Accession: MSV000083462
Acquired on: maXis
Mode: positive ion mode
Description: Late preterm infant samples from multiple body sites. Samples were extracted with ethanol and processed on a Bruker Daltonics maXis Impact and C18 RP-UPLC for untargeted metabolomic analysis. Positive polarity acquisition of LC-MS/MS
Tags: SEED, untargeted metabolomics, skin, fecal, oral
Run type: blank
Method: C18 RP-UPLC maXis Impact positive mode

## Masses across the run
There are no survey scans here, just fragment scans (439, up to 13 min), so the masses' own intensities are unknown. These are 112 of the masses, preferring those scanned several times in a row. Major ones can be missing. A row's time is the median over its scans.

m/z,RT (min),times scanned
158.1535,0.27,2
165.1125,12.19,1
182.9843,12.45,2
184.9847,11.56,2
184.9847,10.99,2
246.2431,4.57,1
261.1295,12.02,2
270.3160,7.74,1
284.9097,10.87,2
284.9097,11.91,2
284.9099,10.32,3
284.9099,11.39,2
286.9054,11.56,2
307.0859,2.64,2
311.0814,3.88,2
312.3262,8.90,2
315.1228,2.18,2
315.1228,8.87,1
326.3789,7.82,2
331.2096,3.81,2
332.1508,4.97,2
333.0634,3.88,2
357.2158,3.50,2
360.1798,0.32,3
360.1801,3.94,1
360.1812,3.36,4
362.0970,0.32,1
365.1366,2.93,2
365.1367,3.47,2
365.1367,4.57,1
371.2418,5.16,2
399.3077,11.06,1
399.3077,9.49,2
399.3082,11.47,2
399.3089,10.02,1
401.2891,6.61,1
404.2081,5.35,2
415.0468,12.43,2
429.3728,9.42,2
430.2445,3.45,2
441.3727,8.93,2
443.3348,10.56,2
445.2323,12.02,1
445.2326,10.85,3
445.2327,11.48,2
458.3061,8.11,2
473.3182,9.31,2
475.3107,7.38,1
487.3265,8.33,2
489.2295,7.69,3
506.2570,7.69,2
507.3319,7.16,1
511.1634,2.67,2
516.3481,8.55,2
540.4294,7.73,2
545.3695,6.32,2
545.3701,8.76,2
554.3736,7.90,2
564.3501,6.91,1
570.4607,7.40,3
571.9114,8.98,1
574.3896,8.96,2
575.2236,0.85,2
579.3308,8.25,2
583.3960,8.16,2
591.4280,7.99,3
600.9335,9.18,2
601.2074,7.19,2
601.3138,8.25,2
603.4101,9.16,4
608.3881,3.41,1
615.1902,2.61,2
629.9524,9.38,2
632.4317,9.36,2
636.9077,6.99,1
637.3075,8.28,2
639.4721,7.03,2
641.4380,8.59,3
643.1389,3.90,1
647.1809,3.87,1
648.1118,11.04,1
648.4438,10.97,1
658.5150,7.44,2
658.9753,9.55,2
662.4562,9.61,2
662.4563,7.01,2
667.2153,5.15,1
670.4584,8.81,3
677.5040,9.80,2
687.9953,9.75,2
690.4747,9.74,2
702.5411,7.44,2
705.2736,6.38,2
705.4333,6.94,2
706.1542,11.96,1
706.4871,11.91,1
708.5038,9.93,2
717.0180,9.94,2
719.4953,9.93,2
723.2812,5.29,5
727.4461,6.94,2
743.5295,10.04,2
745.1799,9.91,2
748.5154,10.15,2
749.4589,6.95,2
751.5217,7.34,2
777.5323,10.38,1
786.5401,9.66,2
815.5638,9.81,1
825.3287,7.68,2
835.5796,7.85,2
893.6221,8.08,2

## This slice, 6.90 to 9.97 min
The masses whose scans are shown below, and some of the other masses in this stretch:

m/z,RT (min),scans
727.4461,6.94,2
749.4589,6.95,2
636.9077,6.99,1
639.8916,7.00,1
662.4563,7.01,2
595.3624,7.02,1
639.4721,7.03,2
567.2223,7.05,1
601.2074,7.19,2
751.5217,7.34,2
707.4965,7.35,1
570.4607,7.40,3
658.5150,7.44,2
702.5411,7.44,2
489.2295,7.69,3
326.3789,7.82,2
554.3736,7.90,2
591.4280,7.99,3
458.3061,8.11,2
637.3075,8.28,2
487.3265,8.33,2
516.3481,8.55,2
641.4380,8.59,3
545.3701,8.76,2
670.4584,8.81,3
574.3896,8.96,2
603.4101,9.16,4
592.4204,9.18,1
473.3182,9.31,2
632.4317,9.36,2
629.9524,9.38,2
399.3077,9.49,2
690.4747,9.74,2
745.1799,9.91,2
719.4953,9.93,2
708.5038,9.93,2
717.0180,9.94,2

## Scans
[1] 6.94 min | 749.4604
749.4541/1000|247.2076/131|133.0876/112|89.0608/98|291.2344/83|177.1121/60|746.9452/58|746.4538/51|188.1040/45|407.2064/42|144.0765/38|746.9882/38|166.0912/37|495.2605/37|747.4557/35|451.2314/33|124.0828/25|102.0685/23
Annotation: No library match. Formula: undetermined. Small ions: 89.0608 C4H9O2+. Commonly read as 89.0608 (polyethylene glycol unit), though other structures fit.

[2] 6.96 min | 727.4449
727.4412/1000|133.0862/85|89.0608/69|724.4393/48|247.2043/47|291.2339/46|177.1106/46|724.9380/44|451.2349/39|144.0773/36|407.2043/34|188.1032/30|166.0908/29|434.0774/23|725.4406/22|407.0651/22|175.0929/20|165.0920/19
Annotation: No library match. Formula: undetermined. Small ions: 89.0608 C4H9O2+. Commonly read as 89.0608 (polyethylene glycol unit), though other structures fit.

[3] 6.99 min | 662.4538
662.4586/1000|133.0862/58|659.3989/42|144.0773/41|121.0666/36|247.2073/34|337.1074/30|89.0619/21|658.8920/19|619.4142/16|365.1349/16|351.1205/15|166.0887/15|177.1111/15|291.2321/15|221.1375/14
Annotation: Best ion formula, uncertain: C34H64NO11+. The call may need more than this one scan.
Fragment ions: 291.2321: C19H31O2+; 247.2073: C17H27O+; 221.1375: C10H21O5+; 177.1111: C8H17O4+; 133.0862: C6H13O3+; 121.0666: C8H9O+

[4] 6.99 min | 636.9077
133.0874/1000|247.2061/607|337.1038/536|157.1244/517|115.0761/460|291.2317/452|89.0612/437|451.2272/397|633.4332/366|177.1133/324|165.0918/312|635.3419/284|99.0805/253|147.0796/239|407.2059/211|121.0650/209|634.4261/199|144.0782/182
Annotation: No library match. Formula: undetermined. Small ions: 157.1244 C9H17O2+, 89.0612 C4H9O2+. Commonly read as 89.0612 (polyethylene glycol unit), though other structures fit.

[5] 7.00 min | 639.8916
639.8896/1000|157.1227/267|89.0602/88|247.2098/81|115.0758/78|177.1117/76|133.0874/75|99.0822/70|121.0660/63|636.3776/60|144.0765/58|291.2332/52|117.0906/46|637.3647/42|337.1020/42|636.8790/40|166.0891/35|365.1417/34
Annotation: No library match. Formula: undetermined. Small ions: 99.0822 C6H11O+, 89.0602 C4H9O2+. Commonly read as 89.0602 (polyethylene glycol unit), though other structures fit.

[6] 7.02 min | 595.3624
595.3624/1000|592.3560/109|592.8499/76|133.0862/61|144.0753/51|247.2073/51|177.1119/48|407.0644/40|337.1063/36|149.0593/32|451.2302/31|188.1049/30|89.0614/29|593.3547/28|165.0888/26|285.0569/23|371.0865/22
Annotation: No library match. Formula: undetermined. Small ions: 144.0753 C5H10N3O2+, 89.0614 C4H9O2+. Commonly read as 89.0614 (polyethylene glycol unit), though other structures fit.

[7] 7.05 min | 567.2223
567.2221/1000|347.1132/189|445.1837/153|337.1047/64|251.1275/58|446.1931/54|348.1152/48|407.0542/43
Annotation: Tentatively 10-Deacetylbaccatin III, CC(=O)OC12COC1CC(O)C1(C)C(=O)C(O)C3=C(C)C(O)CC(O)(C(OC(=O)c4ccccc4)C21)C3(C)C or a related isomer (C29H36O10, [M+Na]+). A better scan would help confirm this.
Chance of each structure for C29H36O10 [M+Na]+: 10-Deacetylbaccatin III, CC(=O)OC12COC1CC(O)C1(C)C(=O)C(O)C3=C(C)C(O)CC(O)(C(OC(=O)c4ccccc4)C21)C3(C)C 0.42; C=C(C)C12OC3(C)OC1C1C(O)C(C)(O)C(O)C4(O)C(O)C(C)=CC4C1(O3)C(C)C2OC(=O)c1ccccc1 0.04; other 0.54

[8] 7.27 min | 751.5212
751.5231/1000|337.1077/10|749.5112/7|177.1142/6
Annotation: The ion is C37H76NaO13+. This ion alone may not settle the call.

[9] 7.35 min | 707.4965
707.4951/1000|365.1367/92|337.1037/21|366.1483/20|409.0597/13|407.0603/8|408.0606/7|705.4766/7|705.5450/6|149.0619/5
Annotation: Best ion formula, uncertain: C35H72NaO12+. This ion alone may not settle the call.

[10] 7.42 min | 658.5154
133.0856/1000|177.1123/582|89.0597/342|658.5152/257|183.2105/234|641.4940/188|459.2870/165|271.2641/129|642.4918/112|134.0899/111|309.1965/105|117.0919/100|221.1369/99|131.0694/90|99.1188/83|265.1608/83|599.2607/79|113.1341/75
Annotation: Likely formula C33H68O11 ([M+NH4]+, ion C33H72NO11+). Class: Organooxygen compounds.
Fragment ions: 658.5152: C33H72NO11+ precursor; 271.2641: C17H35O2+; 265.1608: C19H21O+; 221.1369: C10H21O5+; 183.2105: C13H27+; 177.1123: C8H17O4+; 133.0856: C6H13O3+; 131.0694: C6H11O3+; 117.0919: C6H13O2+; 113.1341: C8H17+; 99.1188: C7H15+; 89.0597: C4H9O2+
Chance of each structure for C33H68O11 [M+NH4]+: C13-Alcohol-10-ethoxylate, CCCCCCCCCCCCCOCCOCCOCCOCCOCCOCCOCCOCCOCCOCCO 0.26; CC(C)CCCCCCCCCCOCCOCCOCCOCCOCCOCCOCCOCCOCCOCCO 0.09; other 0.65

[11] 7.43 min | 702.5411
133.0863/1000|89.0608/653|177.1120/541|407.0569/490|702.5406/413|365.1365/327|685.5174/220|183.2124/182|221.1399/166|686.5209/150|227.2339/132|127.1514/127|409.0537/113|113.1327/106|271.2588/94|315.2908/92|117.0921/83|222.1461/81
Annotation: Best ion formula, uncertain: C35H76NO12+.
Fragment ions: 702.5406: C35H76NO12+ precursor; 685.5174: C35H73O12+ (NH3 lost); 315.2908: C19H39O3+; 221.1399: C10H21O5+; 183.2124: C13H27+; 177.1120: C8H17O4+; 133.0863: C6H13O3+; 117.0921: C6H13O2+; 113.1327: C8H17+; 89.0608: C4H9O2+
Chance of each structure for C35H72O12 [M+NH4]+: CCCCCCCCCCCCCOCCOCCOCCOCCOCCOCCOCCOCCOCCOCCOCCO 0.34; CC(C)CCCCCCCCCCOCCOCCOCCOCCOCCOCCOCCOCCOCCOCCOCCO 0.04; other 0.62

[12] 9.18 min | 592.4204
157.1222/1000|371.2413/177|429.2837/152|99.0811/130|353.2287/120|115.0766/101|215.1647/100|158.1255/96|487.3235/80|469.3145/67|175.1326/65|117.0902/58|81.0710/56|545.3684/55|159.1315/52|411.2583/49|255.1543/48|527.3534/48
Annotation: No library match. Formula candidates: C32H59NNaO7+ 0.13. Small ions: 81.0710 C6H9+.

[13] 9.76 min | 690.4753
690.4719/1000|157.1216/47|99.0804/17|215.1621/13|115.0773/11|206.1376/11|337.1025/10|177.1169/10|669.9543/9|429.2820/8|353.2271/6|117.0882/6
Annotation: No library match. Formula candidates: C43H64NO6+ 0.16; C36H68NO11+ 0.09. Small ions: 115.0773 C6H11O2+.

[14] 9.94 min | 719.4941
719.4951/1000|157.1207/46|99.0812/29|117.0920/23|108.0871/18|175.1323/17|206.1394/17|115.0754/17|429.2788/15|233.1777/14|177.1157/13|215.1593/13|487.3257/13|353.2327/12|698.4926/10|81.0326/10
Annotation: Best ion formula, uncertain: C36H72NaO12+.
Fragment ions: 719.4951: C36H72NaO12+ precursor; 487.3257: C24H48NaO8+; 429.2788: C21H42NaO7+; 233.1777: C12H25O4+; 175.1323: C9H19O3+; 157.1207: C9H17O2+; 117.0920: C6H13O2+; 115.0754: C6H11O2+; 99.0812: C6H11O+
Chance of each structure for C36H72O12 [M+Na]+: C=CCOCC(C)OCC(C)OCC(C)OCC(C)OCC(C)OCC(C)OCC(C)OCC(C)OCC(C)OCC(C)OCC(C)O (in silico) 0.11; other 0.89

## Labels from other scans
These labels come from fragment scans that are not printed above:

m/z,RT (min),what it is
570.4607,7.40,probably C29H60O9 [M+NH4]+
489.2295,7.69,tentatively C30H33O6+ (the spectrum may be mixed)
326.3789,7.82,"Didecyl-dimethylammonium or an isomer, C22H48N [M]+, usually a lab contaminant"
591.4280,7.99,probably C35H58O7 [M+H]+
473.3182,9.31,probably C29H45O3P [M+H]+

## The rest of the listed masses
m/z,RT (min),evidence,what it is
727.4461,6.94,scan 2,unlabelled
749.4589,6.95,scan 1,unlabelled
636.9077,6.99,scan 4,unlabelled
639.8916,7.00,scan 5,unlabelled
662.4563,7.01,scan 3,tentatively C34H64NO11+
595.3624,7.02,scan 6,unlabelled
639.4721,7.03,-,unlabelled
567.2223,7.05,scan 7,"tentatively 10-Deacetylbaccatin III or an isomer, C29H36O10 [M+Na]+"
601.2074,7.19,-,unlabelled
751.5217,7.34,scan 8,probably C37H76NaO13+
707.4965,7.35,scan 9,tentatively C35H72NaO12+
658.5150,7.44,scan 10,probably C33H68O11 [M+NH4]+
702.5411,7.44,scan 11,tentatively C35H76NO12+
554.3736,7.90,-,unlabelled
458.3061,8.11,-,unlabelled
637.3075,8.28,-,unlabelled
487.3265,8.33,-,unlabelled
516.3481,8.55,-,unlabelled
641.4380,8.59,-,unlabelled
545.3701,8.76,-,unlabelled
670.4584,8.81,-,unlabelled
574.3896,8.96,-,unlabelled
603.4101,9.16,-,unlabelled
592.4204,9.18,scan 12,unlabelled
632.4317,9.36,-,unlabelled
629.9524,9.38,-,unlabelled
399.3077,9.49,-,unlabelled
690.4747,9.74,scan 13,unlabelled
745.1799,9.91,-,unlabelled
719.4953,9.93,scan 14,tentatively C36H72NaO12+
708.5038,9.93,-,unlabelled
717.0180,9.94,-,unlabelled